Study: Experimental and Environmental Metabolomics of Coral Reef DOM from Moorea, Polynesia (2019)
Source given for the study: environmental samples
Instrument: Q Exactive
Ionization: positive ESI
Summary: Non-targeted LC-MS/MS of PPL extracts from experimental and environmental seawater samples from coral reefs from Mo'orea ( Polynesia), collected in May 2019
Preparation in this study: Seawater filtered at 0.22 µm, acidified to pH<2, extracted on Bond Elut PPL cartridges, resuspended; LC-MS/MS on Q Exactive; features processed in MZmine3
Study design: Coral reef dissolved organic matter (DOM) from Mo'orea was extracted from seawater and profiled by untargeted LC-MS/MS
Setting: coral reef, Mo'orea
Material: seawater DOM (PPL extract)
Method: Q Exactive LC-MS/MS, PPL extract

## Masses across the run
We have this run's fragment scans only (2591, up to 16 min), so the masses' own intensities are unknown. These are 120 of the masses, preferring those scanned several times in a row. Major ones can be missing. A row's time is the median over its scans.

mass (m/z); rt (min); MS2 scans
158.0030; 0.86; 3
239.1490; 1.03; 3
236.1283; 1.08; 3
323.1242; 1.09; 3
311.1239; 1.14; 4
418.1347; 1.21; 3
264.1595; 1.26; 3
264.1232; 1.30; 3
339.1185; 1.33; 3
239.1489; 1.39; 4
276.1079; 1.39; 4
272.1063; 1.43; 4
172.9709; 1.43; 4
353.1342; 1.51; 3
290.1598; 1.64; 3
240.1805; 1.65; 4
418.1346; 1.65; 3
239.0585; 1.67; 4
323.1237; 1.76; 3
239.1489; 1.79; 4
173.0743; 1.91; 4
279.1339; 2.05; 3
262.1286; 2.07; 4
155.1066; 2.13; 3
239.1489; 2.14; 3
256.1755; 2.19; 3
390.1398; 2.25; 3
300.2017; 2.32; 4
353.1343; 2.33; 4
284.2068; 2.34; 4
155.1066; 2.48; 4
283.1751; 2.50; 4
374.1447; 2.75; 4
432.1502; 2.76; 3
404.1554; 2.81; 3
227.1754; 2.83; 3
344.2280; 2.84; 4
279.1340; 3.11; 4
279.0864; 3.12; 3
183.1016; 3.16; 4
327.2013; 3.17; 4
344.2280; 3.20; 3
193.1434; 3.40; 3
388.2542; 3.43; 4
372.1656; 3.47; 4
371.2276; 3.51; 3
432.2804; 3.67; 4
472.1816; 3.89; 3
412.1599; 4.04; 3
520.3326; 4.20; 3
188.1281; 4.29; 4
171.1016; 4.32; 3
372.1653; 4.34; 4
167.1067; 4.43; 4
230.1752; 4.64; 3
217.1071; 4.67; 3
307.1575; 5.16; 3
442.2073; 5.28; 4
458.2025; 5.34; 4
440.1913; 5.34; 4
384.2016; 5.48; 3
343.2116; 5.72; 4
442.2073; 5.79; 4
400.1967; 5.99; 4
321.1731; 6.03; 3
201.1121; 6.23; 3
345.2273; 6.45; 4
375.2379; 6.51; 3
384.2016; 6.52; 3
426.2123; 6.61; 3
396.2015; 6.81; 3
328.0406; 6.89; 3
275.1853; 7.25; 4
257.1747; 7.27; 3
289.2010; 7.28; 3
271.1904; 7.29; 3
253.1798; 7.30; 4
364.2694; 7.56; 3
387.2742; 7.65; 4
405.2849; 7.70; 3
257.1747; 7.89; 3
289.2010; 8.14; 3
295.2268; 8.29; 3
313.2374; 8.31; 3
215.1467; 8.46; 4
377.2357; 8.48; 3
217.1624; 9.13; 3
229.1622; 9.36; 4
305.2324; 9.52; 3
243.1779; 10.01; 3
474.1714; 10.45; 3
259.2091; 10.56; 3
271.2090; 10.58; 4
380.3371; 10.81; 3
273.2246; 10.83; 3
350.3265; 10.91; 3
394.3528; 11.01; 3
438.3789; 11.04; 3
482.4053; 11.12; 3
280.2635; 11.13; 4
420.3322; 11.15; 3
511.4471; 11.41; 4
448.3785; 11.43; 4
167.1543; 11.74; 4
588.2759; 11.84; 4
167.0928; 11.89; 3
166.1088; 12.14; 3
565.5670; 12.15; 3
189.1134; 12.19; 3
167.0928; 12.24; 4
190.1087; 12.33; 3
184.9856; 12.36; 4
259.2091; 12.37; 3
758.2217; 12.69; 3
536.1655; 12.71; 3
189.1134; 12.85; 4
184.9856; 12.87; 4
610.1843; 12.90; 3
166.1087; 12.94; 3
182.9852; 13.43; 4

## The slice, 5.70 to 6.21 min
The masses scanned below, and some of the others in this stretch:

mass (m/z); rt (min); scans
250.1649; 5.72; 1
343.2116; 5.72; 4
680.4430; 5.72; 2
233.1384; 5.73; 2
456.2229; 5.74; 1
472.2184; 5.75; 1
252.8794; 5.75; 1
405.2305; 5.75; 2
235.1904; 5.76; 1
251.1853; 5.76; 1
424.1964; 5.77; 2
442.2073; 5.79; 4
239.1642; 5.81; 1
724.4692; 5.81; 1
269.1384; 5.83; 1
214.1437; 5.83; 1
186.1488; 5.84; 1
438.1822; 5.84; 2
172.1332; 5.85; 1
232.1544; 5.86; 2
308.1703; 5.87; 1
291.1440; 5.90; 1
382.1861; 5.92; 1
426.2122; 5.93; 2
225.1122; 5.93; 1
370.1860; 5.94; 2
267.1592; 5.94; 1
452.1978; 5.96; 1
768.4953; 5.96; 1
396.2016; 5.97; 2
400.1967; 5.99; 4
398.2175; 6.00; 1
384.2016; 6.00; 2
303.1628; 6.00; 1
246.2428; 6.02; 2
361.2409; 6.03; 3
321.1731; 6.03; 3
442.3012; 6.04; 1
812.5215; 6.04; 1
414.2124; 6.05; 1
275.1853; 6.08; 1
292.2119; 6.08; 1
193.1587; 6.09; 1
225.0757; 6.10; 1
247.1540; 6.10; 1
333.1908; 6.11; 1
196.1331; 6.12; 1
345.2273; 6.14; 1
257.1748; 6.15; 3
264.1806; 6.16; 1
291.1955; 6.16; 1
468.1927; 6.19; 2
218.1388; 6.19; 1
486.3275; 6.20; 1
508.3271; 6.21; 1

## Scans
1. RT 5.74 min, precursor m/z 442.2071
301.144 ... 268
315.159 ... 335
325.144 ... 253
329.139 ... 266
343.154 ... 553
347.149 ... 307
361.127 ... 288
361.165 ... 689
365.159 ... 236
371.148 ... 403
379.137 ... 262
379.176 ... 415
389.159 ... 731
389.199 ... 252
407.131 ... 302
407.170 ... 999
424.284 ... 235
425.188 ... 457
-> C21H32NO9+; most likely C21H28O9 as [M+NH4]+. No structure assigned. (p = 0.97).
Peak assignments: m/z 407.170 C21H27O8+; m/z 389.159 C21H25O7+; m/z 379.176 C20H27O7+; m/z 371.148 C21H23O6+; m/z 365.159 C19H25O7+; m/z 361.165 C20H25O6+; m/z 347.149 C19H23O6+; m/z 343.154 C20H23O5+; m/z 329.139 C19H21O5+; m/z 325.144 C20H21O4+; m/z 315.159 C19H23O4+; m/z 301.144 C18H21O4+

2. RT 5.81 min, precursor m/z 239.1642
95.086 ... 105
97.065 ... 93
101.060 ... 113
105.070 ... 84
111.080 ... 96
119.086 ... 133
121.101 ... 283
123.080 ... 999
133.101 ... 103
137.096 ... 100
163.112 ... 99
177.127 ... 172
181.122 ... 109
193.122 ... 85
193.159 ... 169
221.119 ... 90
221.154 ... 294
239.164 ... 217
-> C14H23O3+; most likely C14H22O3 as [M+H]+. No structure assigned. (p = 0.84).
Peak assignments: m/z 239.164 precursor; m/z 221.154 C14H21O2+; m/z 193.159 C13H21O+; m/z 193.122 C12H17O2+; m/z 181.122 C11H17O2+; m/z 177.127 C12H17O+; m/z 163.112 C11H15O+; m/z 137.096 C9H13O+; m/z 133.101 C10H13+; m/z 123.080 C8H11O+; m/z 121.101 C9H13+; m/z 119.086 C9H11+; m/z 111.080 C7H11O+; m/z 105.070 C8H9+; m/z 101.060 C5H9O2+; m/z 97.065 C6H9O+; m/z 95.086 C7H11+

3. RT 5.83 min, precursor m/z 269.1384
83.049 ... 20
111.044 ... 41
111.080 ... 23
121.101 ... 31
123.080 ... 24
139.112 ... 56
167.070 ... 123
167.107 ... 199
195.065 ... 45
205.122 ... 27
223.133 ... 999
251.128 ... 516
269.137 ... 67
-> C14H21O5+; most likely C14H20O5 as [M+H]+. No structure assigned. (p = 0.97).
Peak assignments: m/z 269.137 precursor; m/z 251.128 C14H19O4+; m/z 223.133 C13H19O3+; m/z 195.065 C10H11O4+; m/z 167.107 C10H15O2+; m/z 167.070 C9H11O3+; m/z 139.112 C9H15O+; m/z 111.044 C6H7O2+

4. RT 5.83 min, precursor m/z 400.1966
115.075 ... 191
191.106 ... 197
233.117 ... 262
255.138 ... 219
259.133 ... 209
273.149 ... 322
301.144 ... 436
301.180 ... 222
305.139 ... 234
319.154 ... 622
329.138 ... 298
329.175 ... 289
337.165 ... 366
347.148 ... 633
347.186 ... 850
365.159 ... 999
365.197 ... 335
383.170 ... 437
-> C19H30NO8+; most likely C19H26O8 as [M+NH4]+. No structure assigned. (p = 0.95).
Peak assignments: m/z 383.170 C19H27O8+; m/z 365.159 C19H25O7+; m/z 347.148 C19H23O6+; m/z 337.165 C18H25O6+; m/z 329.138 C19H21O5+; m/z 319.154 C18H23O5+; m/z 305.139 C17H21O5+; m/z 301.144 C18H21O4+; m/z 273.149 C17H21O3+; m/z 259.133 C16H19O3+; m/z 255.138 C17H19O2+; m/z 233.117 C14H17O3+; m/z 191.106 C12H15O2+; m/z 115.075 C6H11O2+

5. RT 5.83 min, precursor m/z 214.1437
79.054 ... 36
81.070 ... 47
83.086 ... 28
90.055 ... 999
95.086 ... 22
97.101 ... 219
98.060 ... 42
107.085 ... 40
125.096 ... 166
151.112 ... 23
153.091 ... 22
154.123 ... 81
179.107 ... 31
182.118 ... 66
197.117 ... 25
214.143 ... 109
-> Level 3: related to the [M+H]+ ion of a known compound, CCCCCC(=O)NC(C)C(=O)O, with +C2H2 (+26.0157 Da). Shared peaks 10, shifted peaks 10. So [M+H]+ of C11H19NO3. The link is tentative.
Peak assignments: m/z 214.143 precursor; m/z 154.123 C9H16NO+; m/z 151.112 C10H15O+; m/z 125.096 C8H13O+; m/z 107.085 C8H11+; m/z 98.060 C5H8NO+; m/z 97.101 C7H13+; m/z 95.086 C7H11+; m/z 90.055 C3H8NO2+; m/z 83.086 C6H11+; m/z 81.070 C6H9+; m/z 79.054 C6H7+

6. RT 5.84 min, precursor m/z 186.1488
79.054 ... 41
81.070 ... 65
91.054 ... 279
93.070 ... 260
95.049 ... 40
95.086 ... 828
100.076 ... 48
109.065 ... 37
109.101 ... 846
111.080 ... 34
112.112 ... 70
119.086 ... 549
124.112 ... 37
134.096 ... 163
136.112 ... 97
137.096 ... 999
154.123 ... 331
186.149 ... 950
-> Ion formula C10H20NO2+; adduct and structure open. (p = 1.00).
Peak assignments: m/z 186.149 precursor; m/z 154.123 C9H16NO+; m/z 137.096 C9H13O+; m/z 136.112 C9H14N+; m/z 134.096 C9H12N+; m/z 119.086 C9H11+; m/z 112.112 C7H14N+; m/z 109.101 C8H13+; m/z 100.076 C5H10NO+; m/z 95.086 C7H11+; m/z 93.070 C7H9+; m/z 91.054 C7H7+; m/z 81.070 C6H9+; m/z 79.054 C6H7+

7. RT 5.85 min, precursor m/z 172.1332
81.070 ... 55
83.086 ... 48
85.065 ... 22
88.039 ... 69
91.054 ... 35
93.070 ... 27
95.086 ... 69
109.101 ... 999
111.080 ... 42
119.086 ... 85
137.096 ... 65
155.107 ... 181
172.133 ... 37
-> C9H18NO2+; most likely C9H14O2 as [M+NH4]+. No structure assigned. (p = 0.83).
Peak assignments: m/z 172.133 precursor; m/z 155.107 C9H15O2+; m/z 137.096 C9H13O+; m/z 119.086 C9H11+; m/z 111.080 C7H11O+; m/z 109.101 C8H13+; m/z 95.086 C7H11+; m/z 83.086 C6H11+; m/z 81.070 C6H9+

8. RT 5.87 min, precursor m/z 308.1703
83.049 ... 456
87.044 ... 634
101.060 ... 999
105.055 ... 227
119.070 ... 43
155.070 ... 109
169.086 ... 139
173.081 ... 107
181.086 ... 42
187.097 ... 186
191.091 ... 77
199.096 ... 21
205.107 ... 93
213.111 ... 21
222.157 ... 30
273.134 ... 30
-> C13H26NO7+; most likely C13H22O7 as [M+NH4]+. No structure assigned. (p = 1.00).
Candidates for C13H22O7 [M+NH4]+, with the chance of each: COC(=O)CC(C)OC(=O)CC(C)OC(=O)CC(C)O 13%; 3-[3-(4-hydroxybutanoyloxy)pentanoyloxy]butanoic acid, CCC(CC(=O)OC(C)CC(=O)O)OC(=O)CCCO 4%; something else 83%
Peak assignments: m/z 205.107 C9H17O5+; m/z 191.091 C8H15O5+; m/z 187.097 C9H15O4+; m/z 181.086 C10H13O3+; m/z 173.081 C8H13O4+; m/z 169.086 C9H13O3+; m/z 155.070 C8H11O3+; m/z 119.070 C5H11O3+; m/z 105.055 C4H9O3+; m/z 101.060 C5H9O2+; m/z 87.044 C4H7O2+; m/z 83.049 C5H7O+

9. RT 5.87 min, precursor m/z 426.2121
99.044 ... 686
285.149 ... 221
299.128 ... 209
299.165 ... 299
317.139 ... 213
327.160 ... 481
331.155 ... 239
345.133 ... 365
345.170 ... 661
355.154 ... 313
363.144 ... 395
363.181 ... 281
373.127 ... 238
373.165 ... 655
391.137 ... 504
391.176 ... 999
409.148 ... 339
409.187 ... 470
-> C21H32NO8+; most likely C21H28O8 as [M+NH4]+. No structure assigned. (p = 0.97).
Peak assignments: m/z 409.187 C21H29O8+; m/z 391.176 C21H27O7+; m/z 373.165 C21H25O6+; m/z 363.181 C20H27O6+; m/z 363.144 C19H23O7+; m/z 355.154 C21H23O5+; m/z 345.170 C20H25O5+; m/z 345.133 C19H21O6+; m/z 331.155 C19H23O5+; m/z 327.160 C20H23O4+; m/z 317.139 C18H21O5+; m/z 299.165 C19H23O3+; m/z 299.128 C18H19O4+; m/z 285.149 C18H21O3+; m/z 99.044 C5H7O2+

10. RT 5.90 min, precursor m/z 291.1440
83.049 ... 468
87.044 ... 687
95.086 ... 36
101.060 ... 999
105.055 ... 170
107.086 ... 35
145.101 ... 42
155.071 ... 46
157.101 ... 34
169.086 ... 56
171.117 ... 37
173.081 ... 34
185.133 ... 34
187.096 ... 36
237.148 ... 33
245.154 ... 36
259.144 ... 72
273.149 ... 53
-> Elutes with scan 8, and the two masses fit one molecule, C13H22O7, as [M+NH4]+ there and [M+H]+ here. That would make the ion C13H23O7+.
Peak assignments: m/z 169.086 C9H13O3+; m/z 155.071 C8H11O3+; m/z 145.101 C11H13+; m/z 105.055 C4H9O3+; m/z 101.060 C5H9O2+; m/z 87.044 C4H7O2+; m/z 83.049 C5H7O+

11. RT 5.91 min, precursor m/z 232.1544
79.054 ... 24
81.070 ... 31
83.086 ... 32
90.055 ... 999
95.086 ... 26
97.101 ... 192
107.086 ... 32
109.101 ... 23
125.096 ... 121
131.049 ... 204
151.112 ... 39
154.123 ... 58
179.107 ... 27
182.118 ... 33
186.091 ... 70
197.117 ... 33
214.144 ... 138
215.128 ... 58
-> Ion formula C11H22NO4+; adduct and structure open. (p = 1.00).
Peak assignments: m/z 215.128 C11H19O4+; m/z 214.144 C11H20NO3+; m/z 154.123 C9H16NO+; m/z 125.096 C8H13O+; m/z 97.101 C7H13+; m/z 90.055 C3H8NO2+

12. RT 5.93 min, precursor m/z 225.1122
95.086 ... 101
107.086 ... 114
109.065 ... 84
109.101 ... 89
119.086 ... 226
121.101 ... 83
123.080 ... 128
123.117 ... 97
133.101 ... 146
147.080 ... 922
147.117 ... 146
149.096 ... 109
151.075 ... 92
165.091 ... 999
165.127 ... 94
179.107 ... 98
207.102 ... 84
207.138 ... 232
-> C12H17O4+; most likely C12H16O4 as [M+H]+. No structure assigned. (p = 0.91).
Peak assignments: m/z 207.102 C12H15O3+; m/z 179.107 C11H15O2+; m/z 165.091 C10H13O2+; m/z 151.075 C9H11O2+; m/z 149.096 C10H13O+; m/z 147.117 C11H15+; m/z 147.080 C10H11O+; m/z 133.101 C10H13+; m/z 123.117 C9H15+; m/z 123.080 C8H11O+; m/z 121.101 C9H13+; m/z 119.086 C9H11+; m/z 109.101 C8H13+; m/z 109.065 C7H9O+; m/z 107.086 C8H11+; m/z 95.086 C7H11+

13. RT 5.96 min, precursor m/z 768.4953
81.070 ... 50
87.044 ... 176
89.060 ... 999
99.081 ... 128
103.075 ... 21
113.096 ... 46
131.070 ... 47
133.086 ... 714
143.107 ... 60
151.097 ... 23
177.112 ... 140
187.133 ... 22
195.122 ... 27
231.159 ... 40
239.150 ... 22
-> C34H74NO17+; most likely C34H70O17 as [M+NH4]+. No structure assigned. (p = 0.92).
Candidates for C34H70O17 [M+NH4]+, with the chance of each: CCC(CO)(COCCOCCOCCOCCOCCOCCOCCO)COCCOCCOCCOCCOCCOCCOCCO (in silico) 7%; CCC(COCCOCCOCCOCCO)(COCCOCCOCCOCCOCCO)COCCOCCOCCOCCOCCO (in silico) 4%; something else 89%
Peak assignments: m/z 177.112 C8H17O4+; m/z 143.107 C8H15O2+; m/z 133.086 C6H13O3+; m/z 131.070 C6H11O3+; m/z 113.096 C7H13O+; m/z 99.081 C6H11O+; m/z 89.060 C4H9O2+; m/z 87.044 C4H7O2+; m/z 81.070 C6H9+

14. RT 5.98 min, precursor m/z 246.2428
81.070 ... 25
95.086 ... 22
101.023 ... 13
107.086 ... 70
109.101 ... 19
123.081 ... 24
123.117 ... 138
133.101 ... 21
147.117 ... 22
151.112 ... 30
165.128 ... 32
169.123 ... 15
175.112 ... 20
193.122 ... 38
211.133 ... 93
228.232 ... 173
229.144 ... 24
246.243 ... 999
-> C14H32NO2+; most likely C14H31NO2 as [M+H]+. No structure assigned. (p = 0.85).
Peak assignments: m/z 246.243 precursor; m/z 228.232 C14H30NO+; m/z 123.117 C9H15+; m/z 109.101 C8H13+; m/z 107.086 C8H11+; m/z 95.086 C7H11+; m/z 81.070 C6H9+

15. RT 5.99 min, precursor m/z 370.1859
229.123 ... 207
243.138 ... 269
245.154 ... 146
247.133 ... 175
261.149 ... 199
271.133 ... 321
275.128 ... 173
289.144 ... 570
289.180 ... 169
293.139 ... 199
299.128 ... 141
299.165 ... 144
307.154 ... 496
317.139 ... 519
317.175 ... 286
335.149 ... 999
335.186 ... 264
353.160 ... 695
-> C18H28NO7+; most likely C18H24O7 as [M+NH4]+. No structure assigned. (p = 0.99).
Peak assignments: m/z 353.160 C18H25O7+; m/z 335.149 C18H23O6+; m/z 317.139 C18H21O5+; m/z 307.154 C17H23O5+; m/z 299.128 C18H19O4+; m/z 293.139 C16H21O5+; m/z 289.144 C17H21O4+; m/z 275.128 C16H19O4+; m/z 271.133 C17H19O3+; m/z 261.149 C16H21O3+; m/z 247.133 C15H19O3+; m/z 245.154 C16H21O2+; m/z 243.138 C16H19O2+; m/z 229.123 C15H17O2+

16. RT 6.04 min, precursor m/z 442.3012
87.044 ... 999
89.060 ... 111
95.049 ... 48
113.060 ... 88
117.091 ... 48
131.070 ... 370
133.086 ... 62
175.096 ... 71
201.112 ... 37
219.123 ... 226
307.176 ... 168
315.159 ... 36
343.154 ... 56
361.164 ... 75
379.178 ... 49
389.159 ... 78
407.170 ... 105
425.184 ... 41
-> C20H44NO9+; most likely C20H40O9 as [M+NH4]+. No structure assigned. (p = 0.95).
Peak assignments: m/z 219.123 C10H19O5+; m/z 175.096 C8H15O4+; m/z 133.086 C6H13O3+; m/z 131.070 C6H11O3+; m/z 117.091 C6H13O2+; m/z 113.060 C6H9O2+; m/z 95.049 C6H7O+; m/z 89.060 C4H9O2+; m/z 87.044 C4H7O2+

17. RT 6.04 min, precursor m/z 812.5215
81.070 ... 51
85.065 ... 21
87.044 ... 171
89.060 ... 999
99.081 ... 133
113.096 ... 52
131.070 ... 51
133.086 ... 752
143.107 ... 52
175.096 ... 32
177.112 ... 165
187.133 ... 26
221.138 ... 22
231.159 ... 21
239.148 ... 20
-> C36H78NO18+; most likely C36H74O18 as [M+NH4]+. No structure assigned. (p = 0.91). Likely class: Organooxygen compounds.
Peak assignments: m/z 177.112 C8H17O4+; m/z 143.107 C8H15O2+; m/z 133.086 C6H13O3+; m/z 131.070 C6H11O3+; m/z 113.096 C7H13O+; m/z 99.081 C6H11O+; m/z 89.060 C4H9O2+; m/z 87.044 C4H7O2+; m/z 81.070 C6H9+

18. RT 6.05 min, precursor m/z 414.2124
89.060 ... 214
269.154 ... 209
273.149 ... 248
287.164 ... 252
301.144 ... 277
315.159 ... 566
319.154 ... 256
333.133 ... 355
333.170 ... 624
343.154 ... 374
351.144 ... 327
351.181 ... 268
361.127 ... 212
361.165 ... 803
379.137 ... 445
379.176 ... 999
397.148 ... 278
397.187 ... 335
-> C20H32NO8+; most likely C20H28O8 as [M+NH4]+. No structure assigned. (p = 0.95).
Peak assignments: m/z 397.187 C20H29O8+; m/z 379.176 C20H27O7+; m/z 361.165 C20H25O6+; m/z 351.181 C19H27O6+; m/z 351.144 C18H23O7+; m/z 343.154 C20H23O5+; m/z 333.170 C19H25O5+; m/z 333.133 C18H21O6+; m/z 319.154 C18H23O5+; m/z 315.159 C19H23O4+; m/z 301.144 C18H21O4+; m/z 287.164 C18H23O3+; m/z 273.149 C17H21O3+; m/z 269.154 C18H21O2+; m/z 89.060 C4H9O2+

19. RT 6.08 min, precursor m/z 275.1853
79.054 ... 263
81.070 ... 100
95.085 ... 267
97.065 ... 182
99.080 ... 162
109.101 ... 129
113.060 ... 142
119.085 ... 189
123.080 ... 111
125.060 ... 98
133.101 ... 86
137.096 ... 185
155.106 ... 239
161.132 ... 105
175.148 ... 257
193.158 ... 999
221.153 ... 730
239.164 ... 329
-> C14H27O5+; most likely C14H26O5 as [M+H]+. No structure assigned. (p = 0.99).
Peak assignments: m/z 239.164 C14H23O3+; m/z 221.153 C14H21O2+; m/z 193.158 C13H21O+; m/z 175.148 C13H19+; m/z 161.132 C12H17+; m/z 155.106 C9H15O2+; m/z 137.096 C9H13O+; m/z 133.101 C10H13+; m/z 125.060 C7H9O2+; m/z 123.080 C8H11O+; m/z 119.085 C9H11+; m/z 113.060 C6H9O2+; m/z 109.101 C8H13+; m/z 99.080 C6H11O+; m/z 97.065 C6H9O+; m/z 95.085 C7H11+; m/z 81.070 C6H9+; m/z 79.054 C6H7+

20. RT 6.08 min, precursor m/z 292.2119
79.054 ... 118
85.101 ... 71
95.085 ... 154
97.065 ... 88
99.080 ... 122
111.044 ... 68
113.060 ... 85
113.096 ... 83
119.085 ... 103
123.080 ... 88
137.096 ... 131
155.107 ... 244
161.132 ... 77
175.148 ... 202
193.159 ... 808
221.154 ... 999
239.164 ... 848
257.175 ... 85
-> Appears at about the same time as scan 19, and the two masses fit one molecule, C14H26O5, as [M+H]+ there and [M+NH4]+ here. So this ion is probably C14H30NO5+.
Peak assignments: m/z 257.175 C14H25O4+; m/z 239.164 C14H23O3+; m/z 221.154 C14H21O2+; m/z 193.159 C13H21O+; m/z 175.148 C13H19+; m/z 161.132 C12H17+; m/z 155.107 C9H15O2+; m/z 137.096 C9H13O+; m/z 123.080 C8H11O+; m/z 119.085 C9H11+; m/z 113.096 C7H13O+; m/z 113.060 C6H9O2+; m/z 111.044 C6H7O2+; m/z 99.080 C6H11O+; m/z 97.065 C6H9O+; m/z 95.085 C7H11+; m/z 85.101 C6H13+; m/z 79.054 C6H7+

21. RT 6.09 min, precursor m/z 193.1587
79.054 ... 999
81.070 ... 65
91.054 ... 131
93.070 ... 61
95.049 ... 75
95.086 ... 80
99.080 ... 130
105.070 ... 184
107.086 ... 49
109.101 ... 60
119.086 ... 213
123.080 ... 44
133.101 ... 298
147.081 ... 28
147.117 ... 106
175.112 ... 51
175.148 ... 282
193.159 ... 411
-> Ion formula C13H21O+; adduct and structure open. (p = 1.00).
Peak assignments: m/z 193.159 precursor; m/z 175.148 C13H19+; m/z 147.117 C11H15+; m/z 133.101 C10H13+; m/z 123.080 C8H11O+; m/z 119.086 C9H11+; m/z 109.101 C8H13+; m/z 107.086 C8H11+; m/z 105.070 C8H9+; m/z 99.080 C6H11O+; m/z 95.086 C7H11+; m/z 95.049 C6H7O+; m/z 93.070 C7H9+; m/z 91.054 C7H7+; m/z 81.070 C6H9+; m/z 79.054 C6H7+

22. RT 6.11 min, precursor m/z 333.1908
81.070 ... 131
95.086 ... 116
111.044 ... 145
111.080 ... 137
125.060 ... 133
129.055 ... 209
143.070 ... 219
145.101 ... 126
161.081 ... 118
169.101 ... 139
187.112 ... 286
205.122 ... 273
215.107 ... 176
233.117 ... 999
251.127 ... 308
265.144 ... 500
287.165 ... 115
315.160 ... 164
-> C16H29O7+; most likely C16H28O7 as [M+H]+. No structure assigned. (p = 0.96).
Peak assignments: m/z 265.144 C15H21O4+; m/z 251.127 C14H19O4+; m/z 233.117 C14H17O3+; m/z 215.107 C14H15O2+; m/z 205.122 C13H17O2+; m/z 187.112 C13H15O+; m/z 169.101 C13H13+; m/z 161.081 C7H13O4+; m/z 145.101 C11H13+; m/z 143.070 C7H11O3+; m/z 129.055 C6H9O3+; m/z 125.060 C7H9O2+; m/z 111.080 C7H11O+; m/z 111.044 C6H7O2+; m/z 95.086 C7H11+; m/z 81.070 C6H9+

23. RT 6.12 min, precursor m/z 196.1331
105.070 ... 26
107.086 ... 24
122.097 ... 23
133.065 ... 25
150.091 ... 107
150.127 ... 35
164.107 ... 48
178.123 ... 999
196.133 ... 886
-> Ion formula C11H18NO2+; adduct and structure open. (p = 1.00).
Peak assignments: m/z 196.133 precursor; m/z 178.123 C11H16NO+; m/z 164.107 C10H14NO+; m/z 150.091 C9H12NO+

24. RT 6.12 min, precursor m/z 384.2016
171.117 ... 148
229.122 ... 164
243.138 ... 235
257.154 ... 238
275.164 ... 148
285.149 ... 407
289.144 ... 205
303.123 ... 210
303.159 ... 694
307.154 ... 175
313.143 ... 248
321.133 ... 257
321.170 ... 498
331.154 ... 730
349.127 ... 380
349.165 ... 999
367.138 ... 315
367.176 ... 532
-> C19H30NO7+; most likely C19H26O7 as [M+NH4]+. No structure assigned. (p = 0.97).
Peak assignments: m/z 367.176 C19H27O7+; m/z 349.165 C19H25O6+; m/z 331.154 C19H23O5+; m/z 321.170 C18H25O5+; m/z 321.133 C17H21O6+; m/z 313.143 C19H21O4+; m/z 307.154 C17H23O5+; m/z 303.159 C18H23O4+; m/z 303.123 C17H19O5+; m/z 289.144 C17H21O4+; m/z 285.149 C18H21O3+; m/z 275.164 C17H23O3+; m/z 257.154 C17H21O2+; m/z 243.138 C16H19O2+; m/z 171.117 C13H15+

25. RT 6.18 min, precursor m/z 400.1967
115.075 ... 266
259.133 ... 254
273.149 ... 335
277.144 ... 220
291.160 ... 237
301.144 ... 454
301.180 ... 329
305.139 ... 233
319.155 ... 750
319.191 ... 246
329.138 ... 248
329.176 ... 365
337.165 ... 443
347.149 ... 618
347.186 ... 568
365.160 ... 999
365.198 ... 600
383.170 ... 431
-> C19H30NO8+; most likely C19H26O8 as [M+NH4]+. No structure assigned. (p = 0.94).
Peak assignments: m/z 383.170 C19H27O8+; m/z 365.160 C19H25O7+; m/z 347.149 C19H23O6+; m/z 337.165 C18H25O6+; m/z 329.138 C19H21O5+; m/z 319.155 C18H23O5+; m/z 305.139 C17H21O5+; m/z 301.144 C18H21O4+; m/z 291.160 C17H23O4+; m/z 277.144 C16H21O4+; m/z 273.149 C17H21O3+; m/z 259.133 C16H19O3+; m/z 115.075 C6H11O2+

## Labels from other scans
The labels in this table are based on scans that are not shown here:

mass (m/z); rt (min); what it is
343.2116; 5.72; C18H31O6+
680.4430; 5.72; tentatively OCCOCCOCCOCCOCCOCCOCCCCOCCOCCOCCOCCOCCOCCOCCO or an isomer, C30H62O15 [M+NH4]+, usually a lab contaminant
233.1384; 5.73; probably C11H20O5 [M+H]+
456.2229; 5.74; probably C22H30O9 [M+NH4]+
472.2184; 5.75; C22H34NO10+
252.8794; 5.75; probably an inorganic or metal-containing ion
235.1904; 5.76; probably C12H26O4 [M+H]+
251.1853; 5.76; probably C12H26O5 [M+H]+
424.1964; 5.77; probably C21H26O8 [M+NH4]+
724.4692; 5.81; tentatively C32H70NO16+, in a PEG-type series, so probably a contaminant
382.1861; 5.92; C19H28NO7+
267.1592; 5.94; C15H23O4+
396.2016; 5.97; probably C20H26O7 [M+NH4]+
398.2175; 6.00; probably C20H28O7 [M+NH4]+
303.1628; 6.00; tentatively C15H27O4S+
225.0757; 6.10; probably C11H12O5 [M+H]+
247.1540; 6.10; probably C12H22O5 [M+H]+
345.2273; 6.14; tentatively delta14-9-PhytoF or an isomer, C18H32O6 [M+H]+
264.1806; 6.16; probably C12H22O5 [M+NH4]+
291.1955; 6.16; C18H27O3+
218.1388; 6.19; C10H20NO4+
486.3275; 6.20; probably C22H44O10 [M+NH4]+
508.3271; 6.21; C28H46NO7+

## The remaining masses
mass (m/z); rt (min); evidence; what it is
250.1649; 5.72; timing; probably [M+NH4]+ of the molecule that gives 233.1384 (C11H20O5)
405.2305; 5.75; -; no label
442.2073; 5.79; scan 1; probably C21H28O9 [M+NH4]+
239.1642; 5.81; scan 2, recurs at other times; probably C14H22O3 [M+H]+ (perhaps background, or a peak's tail)
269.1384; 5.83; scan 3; probably C14H20O5 [M+H]+
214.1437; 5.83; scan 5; probably C11H19NO3 [M+H]+
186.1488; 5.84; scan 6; C10H20NO2+
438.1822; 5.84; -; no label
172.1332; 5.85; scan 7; probably C9H14O2 [M+NH4]+
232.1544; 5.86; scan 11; C11H22NO4+
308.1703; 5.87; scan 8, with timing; probably [M+NH4]+ of the molecule that gives 291.1440 (C13H22O7)
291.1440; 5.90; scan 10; probably C13H22O7 [M+H]+
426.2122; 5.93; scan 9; probably C21H28O8 [M+NH4]+
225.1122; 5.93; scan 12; probably C12H16O4 [M+H]+
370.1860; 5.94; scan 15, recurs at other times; probably C18H24O7 [M+NH4]+ (perhaps background, or a peak's tail)
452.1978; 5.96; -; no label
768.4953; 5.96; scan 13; probably C34H70O17 [M+NH4]+, in a PEG-type series, so probably a contaminant
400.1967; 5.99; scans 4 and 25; probably C19H26O8 [M+NH4]+
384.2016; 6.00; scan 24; probably C19H26O7 [M+NH4]+
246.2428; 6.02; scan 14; probably C14H31NO2 [M+H]+
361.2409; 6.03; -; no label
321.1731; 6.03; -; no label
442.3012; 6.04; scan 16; probably C20H40O9 [M+NH4]+
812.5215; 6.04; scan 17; probably C36H74O18 [M+NH4]+, in a PEG-type series, so probably a contaminant
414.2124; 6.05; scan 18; probably C20H28O8 [M+NH4]+
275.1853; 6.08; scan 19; probably C14H26O5 [M+H]+
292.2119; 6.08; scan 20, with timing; probably [M+NH4]+ of the molecule that gives 275.1853 (C14H26O5)
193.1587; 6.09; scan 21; C13H21O+
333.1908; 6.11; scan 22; probably C16H28O7 [M+H]+
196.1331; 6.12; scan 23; C11H18NO2+
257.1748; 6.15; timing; probably [M+H-H2O]+ of the molecule that gives 275.1853 (C14H26O5)
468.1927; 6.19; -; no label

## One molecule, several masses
- At 5.73 min, 2 masses probably come from one molecule, C11H20O5: 233.1384 [M+H]+ and 250.1649 [M+NH4]+.
- At 5.90 min, 2 masses probably come from one molecule, C13H22O7: 291.1440 [M+H]+ and 308.1703 [M+NH4]+.
- At 6.08 min, 3 masses probably come from one molecule, C14H26O5: 275.1853 [M+H]+, 292.2119 [M+NH4]+ and 257.1748 [M+H-H2O]+.